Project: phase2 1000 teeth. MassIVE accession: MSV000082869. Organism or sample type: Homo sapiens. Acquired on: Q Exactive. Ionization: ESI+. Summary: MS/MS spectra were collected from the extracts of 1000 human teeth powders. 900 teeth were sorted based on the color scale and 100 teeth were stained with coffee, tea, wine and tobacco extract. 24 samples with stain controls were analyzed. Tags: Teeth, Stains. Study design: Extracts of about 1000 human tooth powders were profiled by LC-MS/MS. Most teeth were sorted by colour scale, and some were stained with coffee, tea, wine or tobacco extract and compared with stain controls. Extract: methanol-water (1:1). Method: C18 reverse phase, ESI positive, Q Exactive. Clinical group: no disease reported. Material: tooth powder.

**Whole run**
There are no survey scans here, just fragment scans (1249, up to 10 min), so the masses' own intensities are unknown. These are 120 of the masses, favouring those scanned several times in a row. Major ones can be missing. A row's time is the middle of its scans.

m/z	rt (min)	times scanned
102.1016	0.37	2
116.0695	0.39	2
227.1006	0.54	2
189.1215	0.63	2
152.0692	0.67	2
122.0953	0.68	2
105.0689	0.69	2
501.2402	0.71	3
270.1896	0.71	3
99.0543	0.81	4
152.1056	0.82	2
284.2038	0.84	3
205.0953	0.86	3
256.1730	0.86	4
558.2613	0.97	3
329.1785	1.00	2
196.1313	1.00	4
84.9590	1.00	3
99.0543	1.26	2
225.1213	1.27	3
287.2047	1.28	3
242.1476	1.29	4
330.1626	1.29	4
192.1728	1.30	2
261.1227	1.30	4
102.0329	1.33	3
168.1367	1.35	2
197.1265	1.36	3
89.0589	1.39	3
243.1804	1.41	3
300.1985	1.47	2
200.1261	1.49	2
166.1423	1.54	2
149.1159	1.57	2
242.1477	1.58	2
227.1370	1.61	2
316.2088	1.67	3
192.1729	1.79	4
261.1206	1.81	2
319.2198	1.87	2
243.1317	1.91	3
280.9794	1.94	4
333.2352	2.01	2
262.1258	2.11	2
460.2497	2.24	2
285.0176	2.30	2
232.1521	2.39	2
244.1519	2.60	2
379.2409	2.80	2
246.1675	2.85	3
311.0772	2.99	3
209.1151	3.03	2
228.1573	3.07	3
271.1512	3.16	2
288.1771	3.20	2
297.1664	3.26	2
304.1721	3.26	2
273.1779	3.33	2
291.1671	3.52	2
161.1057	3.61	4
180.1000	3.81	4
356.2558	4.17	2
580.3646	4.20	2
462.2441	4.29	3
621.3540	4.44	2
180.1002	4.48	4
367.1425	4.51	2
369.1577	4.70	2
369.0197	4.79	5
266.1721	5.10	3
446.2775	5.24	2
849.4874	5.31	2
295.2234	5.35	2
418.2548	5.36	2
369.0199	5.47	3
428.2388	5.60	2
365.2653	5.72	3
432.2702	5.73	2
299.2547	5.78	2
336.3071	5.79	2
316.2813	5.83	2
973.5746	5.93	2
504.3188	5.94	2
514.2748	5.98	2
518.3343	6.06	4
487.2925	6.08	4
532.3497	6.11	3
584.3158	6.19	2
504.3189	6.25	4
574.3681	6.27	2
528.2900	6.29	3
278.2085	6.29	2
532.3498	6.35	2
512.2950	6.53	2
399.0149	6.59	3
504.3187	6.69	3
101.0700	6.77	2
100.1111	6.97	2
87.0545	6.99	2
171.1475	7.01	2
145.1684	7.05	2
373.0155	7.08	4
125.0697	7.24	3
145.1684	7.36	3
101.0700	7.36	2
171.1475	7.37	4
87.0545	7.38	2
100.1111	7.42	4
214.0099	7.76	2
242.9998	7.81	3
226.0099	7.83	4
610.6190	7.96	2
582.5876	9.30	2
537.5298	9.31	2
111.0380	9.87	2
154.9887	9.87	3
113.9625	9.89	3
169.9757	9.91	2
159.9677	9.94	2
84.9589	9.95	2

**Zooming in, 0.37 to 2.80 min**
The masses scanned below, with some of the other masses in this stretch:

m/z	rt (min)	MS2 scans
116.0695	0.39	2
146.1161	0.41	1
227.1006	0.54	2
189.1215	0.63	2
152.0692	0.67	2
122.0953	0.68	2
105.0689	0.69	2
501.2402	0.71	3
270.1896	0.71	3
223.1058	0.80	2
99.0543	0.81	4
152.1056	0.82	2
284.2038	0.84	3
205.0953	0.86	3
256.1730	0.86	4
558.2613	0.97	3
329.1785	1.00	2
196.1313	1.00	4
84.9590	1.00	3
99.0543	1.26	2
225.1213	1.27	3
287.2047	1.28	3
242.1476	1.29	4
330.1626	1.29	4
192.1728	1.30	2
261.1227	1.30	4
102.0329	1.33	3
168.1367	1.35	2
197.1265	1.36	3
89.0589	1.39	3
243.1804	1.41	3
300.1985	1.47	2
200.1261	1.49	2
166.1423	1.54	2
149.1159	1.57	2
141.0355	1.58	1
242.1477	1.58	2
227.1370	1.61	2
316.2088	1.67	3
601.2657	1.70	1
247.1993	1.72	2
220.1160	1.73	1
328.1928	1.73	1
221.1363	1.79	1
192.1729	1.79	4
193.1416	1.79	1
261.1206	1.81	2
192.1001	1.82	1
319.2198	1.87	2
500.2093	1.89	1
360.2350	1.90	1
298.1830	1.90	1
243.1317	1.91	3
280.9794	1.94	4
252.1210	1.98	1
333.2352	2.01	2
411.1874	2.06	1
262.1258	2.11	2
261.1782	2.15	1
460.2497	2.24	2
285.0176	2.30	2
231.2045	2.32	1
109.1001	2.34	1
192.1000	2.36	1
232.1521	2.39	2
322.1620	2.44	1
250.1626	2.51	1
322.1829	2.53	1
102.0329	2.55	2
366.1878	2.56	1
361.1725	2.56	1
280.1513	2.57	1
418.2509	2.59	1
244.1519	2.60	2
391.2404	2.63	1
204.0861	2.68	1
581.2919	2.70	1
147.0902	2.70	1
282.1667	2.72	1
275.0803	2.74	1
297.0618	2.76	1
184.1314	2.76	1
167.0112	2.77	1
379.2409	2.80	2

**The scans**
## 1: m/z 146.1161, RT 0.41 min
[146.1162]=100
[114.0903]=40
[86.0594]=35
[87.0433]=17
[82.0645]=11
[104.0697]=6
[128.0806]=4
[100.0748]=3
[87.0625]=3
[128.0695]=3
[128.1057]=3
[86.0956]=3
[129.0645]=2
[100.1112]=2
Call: Composition C7H16NO2+; not identified further.
Annotated peaks: 82.0645 C5H8N+; 86.0594 C4H8NO+ (loss of C3H8O); 86.0956 C5H12N+ (loss of C2H4O2); 87.0433 C4H7O2+ (loss of C3H9N); 100.0748 C5H10NO+ (loss of C2H6O); 100.1112 C6H14N+ (loss of CH2O2); 104.0697 C4H10NO2+ (loss of C3H6); 114.0903 C6H12NO+ (loss of CH4O); 128.1057 C7H14NO+ (loss of H2O); 146.1162 precursor

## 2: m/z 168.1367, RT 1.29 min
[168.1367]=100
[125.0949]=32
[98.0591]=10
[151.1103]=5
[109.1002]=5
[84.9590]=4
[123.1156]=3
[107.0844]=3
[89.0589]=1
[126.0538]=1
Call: Composition C10H18NO+; not identified further.
Annotated peaks: 98.0591 C5H8NO+ (loss of C5H10); 107.0844 C8H11+ (loss of C2H7NO); 109.1002 C8H13+ (loss of C2H5NO); 123.1156 C9H15+ (loss of CH3NO); 125.0949 C8H13O+ (loss of C2H5N); 151.1103 C10H15O+ (loss of NH3); 168.1367 precursor

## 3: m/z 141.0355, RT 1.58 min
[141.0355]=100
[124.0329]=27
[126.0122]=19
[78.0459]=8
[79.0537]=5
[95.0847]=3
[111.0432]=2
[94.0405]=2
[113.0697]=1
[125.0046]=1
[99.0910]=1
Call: Likely formula C7H8OS ([M+H]+, ion C7H9OS+).
Annotated peaks: 78.0459 C6H6+•; 79.0537 C6H7+ (loss of CH2OS); 124.0329 C7H8S+•; 125.0046 C6H5OS+ (loss of CH4); 126.0122 C6H6OS+•; 141.0355 precursor
Ranked candidates for C7H8OS [M+H]+: Methyl phenyl sulfoxide, C[S+]([O-])c1ccccc1, p=0.45; none of these, p=0.55

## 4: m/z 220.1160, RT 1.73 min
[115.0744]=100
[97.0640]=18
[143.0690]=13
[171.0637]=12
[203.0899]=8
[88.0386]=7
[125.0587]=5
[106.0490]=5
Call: Likely formula C9H14O5 ([M+NH4]+, ion C9H18NO5+).
Annotated peaks: 97.0640 C6H9O+ (loss of C3H9NO4); 115.0744 C6H11O2+ (loss of C3H7NO3); 125.0587 C7H9O2+; 143.0690 C7H11O3+ (loss of C2H7NO2); 171.0637 C8H11O4+; 203.0899 C9H15O5+ (loss of NH3)

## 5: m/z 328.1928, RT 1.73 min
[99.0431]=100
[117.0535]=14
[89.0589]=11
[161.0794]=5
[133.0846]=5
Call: Tentatively O=C(O)CCOCCOCCOCCOCCOCCO (C13H26O8, [M+NH4]+).
Annotated peaks: 89.0589 C4H9O2+; 99.0431 C5H7O2+; 117.0535 C5H9O3+; 133.0846 C6H13O3+ (loss of C7H17NO5); 161.0794 C7H13O4+
Ranked candidates for C13H26O8 [M+NH4]+: O=C(O)CCOCCOCCOCCOCCOCCO, p=0.57; none of these, p=0.43

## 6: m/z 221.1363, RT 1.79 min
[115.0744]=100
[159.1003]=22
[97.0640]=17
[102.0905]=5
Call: Likely 2-(2-hydroxyethoxy)ethyl 6-hydroxyhexanoate, O=C(CCCCCO)OCCOCCO (C10H20O5, [M+H]+). Class: Fatty Acyls.
Annotated peaks: 97.0640 C6H9O+; 115.0744 C6H11O2+ (loss of C4H10O3); 159.1003 C8H15O3+ (loss of C2H6O2)
Ranked candidates for C10H20O5 [M+H]+: 2-(2-hydroxyethoxy)ethyl 6-hydroxyhexanoate, O=C(CCCCCO)OCCOCCO, p=0.71; none of these, p=0.29

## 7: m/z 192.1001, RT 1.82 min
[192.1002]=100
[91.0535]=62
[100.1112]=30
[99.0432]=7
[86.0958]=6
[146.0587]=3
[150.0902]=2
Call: Composition C11H14NO2+; not identified further.
Annotated peaks: 91.0535 C7H7+ (loss of C4H7NO2); 99.0432 C5H7O2+ (loss of C6H7N); 146.0587 C9H8NO+ (loss of C2H6O); 150.0902 C9H12NO+ (loss of C2H2O); 192.1002 precursor

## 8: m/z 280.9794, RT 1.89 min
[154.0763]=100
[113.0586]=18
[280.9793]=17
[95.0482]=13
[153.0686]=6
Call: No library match. No formula scored well.

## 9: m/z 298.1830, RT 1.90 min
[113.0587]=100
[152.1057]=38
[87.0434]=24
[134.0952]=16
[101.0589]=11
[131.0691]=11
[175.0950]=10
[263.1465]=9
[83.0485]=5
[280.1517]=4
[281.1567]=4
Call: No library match. Candidate ion formulas, none certain: C12H28NO7+, score 0.83. If right, neutral C12H24O7, [M+NH4]+. Assuming C12H28NO7+: assigned ions: 281.1567 C12H25O7+, 263.1465 C12H23O6+, 152.1057 C9H14NO+, 131.0691 C6H11O3+, 113.0587 C6H9O2+, 101.0589 C5H9O2+, 87.0434 C4H7O2+, 83.0485 C5H7O+.

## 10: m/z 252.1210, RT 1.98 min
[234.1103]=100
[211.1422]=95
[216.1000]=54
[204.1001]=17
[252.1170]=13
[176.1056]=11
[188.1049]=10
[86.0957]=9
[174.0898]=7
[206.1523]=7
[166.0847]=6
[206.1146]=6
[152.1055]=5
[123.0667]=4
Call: Likely formula C13H17NO4 ([M+H]+, ion C13H18NO4+).
Annotated peaks: 86.0957 C5H12N+ (loss of C8H6O4); 152.1055 C9H14NO+ (loss of C4H4O3); 166.0847 C9H12NO2+ (loss of C4H6O2); 174.0898 C11H12NO+ (loss of C2H6O3); 176.1056 C11H14NO+ (loss of C2H4O3); 188.1049 C12H14NO+ (loss of CH2O2 + H2O); 204.1001 C12H14NO2+ (loss of CH4O2); 216.1000 C13H14NO2+ (loss of 2 H2O); 234.1103 C13H16NO3+ (loss of H2O)

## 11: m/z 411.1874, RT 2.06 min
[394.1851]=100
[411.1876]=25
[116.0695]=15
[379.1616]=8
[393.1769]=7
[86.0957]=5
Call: Likely formula C23H26N2O5 ([M+H]+, ion C23H27N2O5+).
Annotated peaks: 86.0957 C5H12N+; 116.0695 C5H10NO2+; 379.1616 C22H23N2O4+ (loss of CH4O); 393.1769 C23H25N2O4+ (loss of H2O); 394.1851 C23H26N2O4+•; 411.1876 precursor
Ranked candidates for C23H26N2O5 [M+H]+: Brucine N-oxide, COc1cc2c(cc1OC)C13CC[N+]4([O-])CC5=CCOC6CC(=O)N2C1C6C5CC34, p=0.28; isobrucine N-oxide, COc1cc2c(cc1OC)C13CC[N+]4([O-])CC(=CCO)C(CC14)C1=CCC(=O)N2C13, p=0.10; COc1cc2c(cc1OC)[N+]1([O-])C(=O)CC3OCC=C4CN5CCC26C5CC4C3C61, p=0.04; none of these, p=0.58

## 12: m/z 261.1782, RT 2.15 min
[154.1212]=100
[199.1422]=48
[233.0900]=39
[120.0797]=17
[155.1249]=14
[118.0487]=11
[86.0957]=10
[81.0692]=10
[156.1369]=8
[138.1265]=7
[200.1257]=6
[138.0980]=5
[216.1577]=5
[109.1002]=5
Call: Composition C12H25N2O4+; not identified further.
Annotated peaks: 81.0692 C6H9+ (loss of C6H16N2O4); 86.0957 C5H12N+ (loss of C7H13NO4); 109.1002 C8H13+ (loss of C4H12N2O4); 118.0487 C4H8NO3+ (loss of C8H17NO); 120.0797 C8H10N+; 138.1265 C9H16N+ (loss of C3H9NO4); 154.1212 C9H16NO+ (loss of C3H9NO3); 156.1369 C9H18NO+ (loss of C3H7NO3); 199.1422 C10H19N2O2+ (loss of C2H6O2); 200.1257 C10H18NO3+ (loss of C2H7NO); 216.1577 C11H22NO3+ (loss of CH3NO)

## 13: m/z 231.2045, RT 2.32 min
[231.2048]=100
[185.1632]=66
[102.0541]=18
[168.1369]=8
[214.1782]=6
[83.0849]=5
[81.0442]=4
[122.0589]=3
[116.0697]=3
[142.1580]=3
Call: Composition C12H27N2O2+; not identified further.
Annotated peaks: 81.0442 C4H5N2+; 83.0849 C6H11+ (loss of C6H16N2O2); 102.0541 C4H8NO2+ (loss of C8H19N); 116.0697 C5H10NO2+ (loss of C7H17N); 142.1580 C9H20N+ (loss of C3H7NO2); 168.1369 C10H18NO+; 185.1632 C10H21N2O+ (loss of C2H6O); 214.1782 C12H24NO2+ (loss of NH3); 231.2048 precursor

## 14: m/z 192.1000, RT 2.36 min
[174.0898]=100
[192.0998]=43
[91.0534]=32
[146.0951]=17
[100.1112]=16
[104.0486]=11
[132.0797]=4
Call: Composition C11H14NO2+; not identified further.
Annotated peaks: 91.0534 C7H7+ (loss of C4H7NO2); 104.0486 C7H6N+ (loss of C4H8O2); 132.0797 C9H10N+ (loss of C2H4O2); 146.0951 C10H12N+ (loss of CH2O2); 174.0898 C11H12NO+ (loss of H2O); 192.0998 precursor

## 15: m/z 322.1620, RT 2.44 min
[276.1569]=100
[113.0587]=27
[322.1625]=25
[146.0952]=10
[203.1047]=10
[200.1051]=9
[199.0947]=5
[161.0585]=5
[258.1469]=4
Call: Likely formula C17H23NO5 ([M+H]+, ion C17H24NO5+).
Annotated peaks: 113.0587 C6H9O2+; 146.0952 C10H12N+ (loss of C7H12O5); 161.0585 C10H9O2+ (loss of C7H15NO3); 199.0947 C10H15O4+ (loss of C7H9NO); 200.1051 C13H14NO+ (loss of C4H10O4); 203.1047 C13H15O2+ (loss of C4H9NO3); 258.1469 C16H20NO2+ (loss of CH2O2 + H2O); 276.1569 C16H22NO3+ (loss of CH2O2); 322.1625 precursor

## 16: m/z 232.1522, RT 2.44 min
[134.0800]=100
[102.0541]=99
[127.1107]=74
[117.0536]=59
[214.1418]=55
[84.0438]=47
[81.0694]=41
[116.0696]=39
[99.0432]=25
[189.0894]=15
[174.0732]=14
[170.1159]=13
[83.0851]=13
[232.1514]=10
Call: Composition C11H22NO4+; not identified further.
Annotated peaks: 81.0694 C6H9+ (loss of C5H13NO4); 83.0851 C6H11+ (loss of C5H11NO4); 84.0438 C4H6NO+ (loss of C7H16O3); 99.0432 C5H7O2+ (loss of C6H15NO2); 102.0541 C4H8NO2+ (loss of C7H14O2); 116.0696 C5H10NO2+ (loss of C6H12O2); 117.0536 C5H9O3+ (loss of C6H13NO); 127.1107 C8H15O+ (loss of C3H7NO3); 134.0800 C5H12NO3+ (loss of C6H10O); 170.1159 C9H16NO2+ (loss of C2H6O2); 214.1418 C11H20NO3+ (loss of H2O); 232.1514 precursor

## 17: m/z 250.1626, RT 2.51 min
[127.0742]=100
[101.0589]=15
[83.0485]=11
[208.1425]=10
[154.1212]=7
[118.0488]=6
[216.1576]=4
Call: Composition C11H24NO5+; not identified further.
Annotated peaks: 83.0485 C5H7O+; 101.0589 C5H9O2+ (loss of C6H15NO3); 127.0742 C7H11O2+; 154.1212 C9H16NO+

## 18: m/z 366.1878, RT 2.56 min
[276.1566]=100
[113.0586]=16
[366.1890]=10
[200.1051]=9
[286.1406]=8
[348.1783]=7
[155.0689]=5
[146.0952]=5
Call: Ion formula probably C19H28NO6+.
Annotated peaks: 113.0586 C6H9O2+; 146.0952 C10H12N+; 155.0689 C8H11O3+; 200.1051 C13H14NO+ (loss of C6H14O5); 276.1566 C16H22NO3+ (loss of C3H6O3); 286.1406 C17H20NO3+; 348.1783 C19H26NO5+ (loss of H2O); 366.1890 precursor

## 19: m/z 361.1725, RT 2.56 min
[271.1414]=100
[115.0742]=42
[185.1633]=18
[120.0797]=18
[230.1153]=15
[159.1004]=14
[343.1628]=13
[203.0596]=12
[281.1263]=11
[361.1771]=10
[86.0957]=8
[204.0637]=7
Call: Likely formula C19H24N2O5 ([M+H]+, ion C19H25N2O5+).
Annotated peaks: 86.0957 C5H12N+; 115.0742 C6H11O2+; 120.0797 C8H10N+; 159.1004 C8H15O3+; 204.0637 C11H10NO3+ (loss of C8H15NO2); 230.1153 C14H16NO2+ (loss of C5H9NO3); 271.1414 C16H19N2O2+ (loss of C3H6O3); 281.1263 C17H17N2O2+; 343.1628 C19H23N2O4+ (loss of H2O)

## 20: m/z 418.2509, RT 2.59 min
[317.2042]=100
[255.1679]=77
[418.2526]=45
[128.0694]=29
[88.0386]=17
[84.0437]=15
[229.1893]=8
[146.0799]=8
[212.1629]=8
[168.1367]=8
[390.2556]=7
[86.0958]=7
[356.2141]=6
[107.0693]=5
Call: Ion formula probably C19H36N3O7+.
Annotated peaks: 84.0437 C4H6NO+; 86.0958 C5H12N+; 88.0386 C3H6NO2+; 107.0693 C4H11O3+; 128.0694 C6H10NO2+; 146.0799 C6H12NO3+; 168.1367 C10H18NO+; 212.1629 C12H22NO2+; 229.1893 C12H25N2O2+ (loss of C7H11NO5); 255.1679 C13H23N2O3+ (loss of C6H13NO4); 317.2042 C15H29N2O5+ (loss of C4H7NO2); 356.2141 C17H30N3O5+ (loss of C2H6O2); 390.2556 C18H36N3O6+ (loss of CO); 418.2526 precursor

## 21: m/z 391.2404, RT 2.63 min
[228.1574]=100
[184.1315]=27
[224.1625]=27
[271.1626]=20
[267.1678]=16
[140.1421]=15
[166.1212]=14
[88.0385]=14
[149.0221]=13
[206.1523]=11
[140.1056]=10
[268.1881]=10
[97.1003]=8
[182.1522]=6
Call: Ion C18H35N2O7+; neutral C18H34N2O7, RDBE 3; structure open.
Annotated peaks: 88.0385 C3H6NO2+; 97.1003 C7H13+; 140.1056 C8H14NO+; 140.1421 C9H18N+; 149.0221 C8H5O3+; 166.1212 C10H16NO+; 182.1522 C11H20NO+; 184.1315 C10H18NO2+; 206.1523 C13H20NO+; 224.1625 C13H22NO2+ (loss of C5H13NO5); 228.1574 C12H22NO3+ (loss of C6H13NO4); 268.1881 C15H26NO3+ (loss of C3H9NO4); 271.1626 C13H23N2O4+ (loss of C5H12O3)

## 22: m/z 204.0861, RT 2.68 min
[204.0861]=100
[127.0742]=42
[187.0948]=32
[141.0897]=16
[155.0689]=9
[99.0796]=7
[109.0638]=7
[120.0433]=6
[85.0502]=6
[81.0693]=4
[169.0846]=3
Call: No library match. No formula scored well. By mass alone: 155.0689 C8H11O3+, 141.0897 C8H13O2+, 127.0742 C7H11O2+, 99.0796 C6H11O+.

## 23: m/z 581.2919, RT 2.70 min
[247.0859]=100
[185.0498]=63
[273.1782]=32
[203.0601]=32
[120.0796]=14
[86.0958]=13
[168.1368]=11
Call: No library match. No formula scored well. By mass alone: 168.1368 C10H18NO+, 120.0796 C8H10N+, 86.0958 C5H12N+.

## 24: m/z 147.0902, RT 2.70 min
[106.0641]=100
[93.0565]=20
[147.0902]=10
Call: Composition C9H11N2+; not identified further.
Annotated peaks: 93.0565 C6H7N+•; 106.0641 C7H8N+ (loss of C2H3N); 147.0902 precursor

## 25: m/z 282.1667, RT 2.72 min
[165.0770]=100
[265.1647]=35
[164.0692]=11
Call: Ion formula probably C15H24NO4+.
Annotated peaks: 164.0692 C9H10NO2+ (loss of C6H14O2); 165.0770 C9H11NO2+•; 265.1647 C15H23NO3+•

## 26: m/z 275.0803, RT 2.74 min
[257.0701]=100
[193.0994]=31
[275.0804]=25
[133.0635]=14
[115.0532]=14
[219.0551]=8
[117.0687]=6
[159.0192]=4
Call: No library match. Candidate ion formulas, none certain: C16H16ClO2+, score 0.80; C15H16O3P+, score 0.17. If right, neutral C16H15ClO2, [M+H]+. Assuming C16H16ClO2+: assigned product ions: 257.0701 C16H14ClO+, 219.0551 C13H12ClO+, 193.0994 C15H13+, 159.0192 C7H8ClO2+, 133.0635 C9H9O+, 117.0687 C9H9+, 115.0532 C9H7+. Losses from the precursor: H2O to 257.0701.

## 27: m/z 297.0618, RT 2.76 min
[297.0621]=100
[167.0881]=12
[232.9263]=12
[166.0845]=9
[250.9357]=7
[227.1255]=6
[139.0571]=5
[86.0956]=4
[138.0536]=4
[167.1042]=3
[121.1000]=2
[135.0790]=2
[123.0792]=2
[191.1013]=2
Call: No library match. No formula scored well. By mass alone: 138.0536 C7H8NO2+, 135.0790 C9H11O+, 123.0792 C8H11O+, 121.1000 C9H13+, 86.0956 C5H12N+.

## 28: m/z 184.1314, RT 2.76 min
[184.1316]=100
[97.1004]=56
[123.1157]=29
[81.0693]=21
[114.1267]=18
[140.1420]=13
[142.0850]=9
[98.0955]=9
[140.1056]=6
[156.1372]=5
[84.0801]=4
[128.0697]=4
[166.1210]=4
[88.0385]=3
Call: Composition C10H18NO2+; not identified further.
Annotated peaks: 81.0693 C6H9+ (loss of C4H9NO2); 84.0801 C5H10N+ (loss of C5H8O2); 88.0385 C3H6NO2+ (loss of C7H12); 97.1004 C7H13+ (loss of C3H5NO2); 98.0955 C6H12N+ (loss of C4H6O2); 114.1267 C7H16N+ (loss of C3H2O2); 123.1157 C9H15+ (loss of CH3NO2); 128.0697 C6H10NO2+ (loss of C4H8); 140.1056 C8H14NO+ (loss of C2H4O); 140.1420 C9H18N+ (loss of CO2); 142.0850 C7H12NO2+ (loss of C3H6); 156.1372 C9H18NO+ (loss of CO); 166.1210 C10H16NO+ (loss of H2O); 184.1316 precursor

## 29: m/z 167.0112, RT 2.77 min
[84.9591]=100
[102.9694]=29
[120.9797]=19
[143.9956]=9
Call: Likely inorganic or metal-containing ion.

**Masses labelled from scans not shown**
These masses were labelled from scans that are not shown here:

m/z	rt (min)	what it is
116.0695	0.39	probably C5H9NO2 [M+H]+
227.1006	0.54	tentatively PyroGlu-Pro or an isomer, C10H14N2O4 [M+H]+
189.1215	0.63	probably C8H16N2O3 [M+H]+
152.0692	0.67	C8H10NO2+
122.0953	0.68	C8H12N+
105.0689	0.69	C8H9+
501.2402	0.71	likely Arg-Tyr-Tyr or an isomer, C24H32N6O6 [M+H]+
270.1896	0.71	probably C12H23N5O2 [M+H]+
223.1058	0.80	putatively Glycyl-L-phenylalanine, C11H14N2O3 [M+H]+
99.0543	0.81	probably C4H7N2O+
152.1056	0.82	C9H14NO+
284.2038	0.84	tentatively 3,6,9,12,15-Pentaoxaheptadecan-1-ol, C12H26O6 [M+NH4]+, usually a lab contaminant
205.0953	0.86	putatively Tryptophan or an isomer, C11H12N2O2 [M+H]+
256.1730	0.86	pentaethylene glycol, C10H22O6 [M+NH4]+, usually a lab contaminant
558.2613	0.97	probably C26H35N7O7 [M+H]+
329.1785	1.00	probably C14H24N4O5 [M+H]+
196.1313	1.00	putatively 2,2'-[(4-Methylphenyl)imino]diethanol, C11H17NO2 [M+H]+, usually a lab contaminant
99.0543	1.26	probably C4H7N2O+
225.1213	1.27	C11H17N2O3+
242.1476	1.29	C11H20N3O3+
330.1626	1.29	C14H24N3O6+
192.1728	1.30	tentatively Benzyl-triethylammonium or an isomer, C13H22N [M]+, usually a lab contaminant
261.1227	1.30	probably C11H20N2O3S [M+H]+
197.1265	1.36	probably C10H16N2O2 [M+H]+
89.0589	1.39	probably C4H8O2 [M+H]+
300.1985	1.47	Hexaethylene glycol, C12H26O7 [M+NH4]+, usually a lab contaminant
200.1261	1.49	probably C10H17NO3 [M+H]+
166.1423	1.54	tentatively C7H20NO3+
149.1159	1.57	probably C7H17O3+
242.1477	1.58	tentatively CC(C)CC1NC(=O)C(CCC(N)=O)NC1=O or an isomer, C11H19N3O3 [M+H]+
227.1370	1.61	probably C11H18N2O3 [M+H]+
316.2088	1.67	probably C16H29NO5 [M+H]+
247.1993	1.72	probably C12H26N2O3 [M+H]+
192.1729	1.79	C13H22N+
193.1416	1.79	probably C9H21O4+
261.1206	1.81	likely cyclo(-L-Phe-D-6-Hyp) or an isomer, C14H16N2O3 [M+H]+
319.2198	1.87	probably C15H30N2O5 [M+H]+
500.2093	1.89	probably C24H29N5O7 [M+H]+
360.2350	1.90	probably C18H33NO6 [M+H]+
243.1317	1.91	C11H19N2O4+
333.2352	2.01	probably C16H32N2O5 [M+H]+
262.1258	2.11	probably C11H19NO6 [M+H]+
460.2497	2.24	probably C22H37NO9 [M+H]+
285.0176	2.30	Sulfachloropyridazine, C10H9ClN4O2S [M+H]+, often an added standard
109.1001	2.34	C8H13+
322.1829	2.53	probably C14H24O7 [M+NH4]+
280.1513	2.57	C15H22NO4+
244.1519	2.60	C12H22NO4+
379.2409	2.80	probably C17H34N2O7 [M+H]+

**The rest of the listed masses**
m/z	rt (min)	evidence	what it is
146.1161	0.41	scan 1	C7H16NO2+
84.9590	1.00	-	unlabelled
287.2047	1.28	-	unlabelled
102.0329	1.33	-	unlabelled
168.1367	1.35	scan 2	C10H18NO+
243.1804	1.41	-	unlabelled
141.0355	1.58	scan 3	probably C7H8OS [M+H]+
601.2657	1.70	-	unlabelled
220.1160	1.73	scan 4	probably C9H14O5 [M+NH4]+
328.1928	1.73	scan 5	tentatively O=C(O)CCOCCOCCOCCOCCOCCO, C13H26O8 [M+NH4]+, usually a lab contaminant
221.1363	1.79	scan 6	likely 2-(2-hydroxyethoxy)ethyl 6-hydroxyhexanoate, C10H20O5 [M+H]+
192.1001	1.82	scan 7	C11H14NO2+
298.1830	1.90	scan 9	unlabelled
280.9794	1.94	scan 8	unlabelled
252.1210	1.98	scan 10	probably C13H17NO4 [M+H]+
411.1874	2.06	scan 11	probably C23H26N2O5 [M+H]+
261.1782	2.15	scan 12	C12H25N2O4+
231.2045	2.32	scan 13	C12H27N2O2+
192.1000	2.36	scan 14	C11H14NO2+
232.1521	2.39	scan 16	C11H22NO4+
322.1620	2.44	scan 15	probably C17H23NO5 [M+H]+
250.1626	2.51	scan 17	C11H24NO5+
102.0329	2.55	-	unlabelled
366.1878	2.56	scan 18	tentatively C19H28NO6+
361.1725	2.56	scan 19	probably C19H24N2O5 [M+H]+
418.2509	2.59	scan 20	tentatively C19H36N3O7+
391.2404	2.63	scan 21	C18H35N2O7+
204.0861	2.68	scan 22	unlabelled
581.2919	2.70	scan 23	unlabelled
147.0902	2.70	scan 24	C9H11N2+
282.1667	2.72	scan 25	tentatively C15H24NO4+
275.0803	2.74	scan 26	unlabelled
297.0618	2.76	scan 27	unlabelled
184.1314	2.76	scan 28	C10H18NO2+
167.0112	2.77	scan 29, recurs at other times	probably an inorganic or metal-containing ion (perhaps background, or a peak's tail)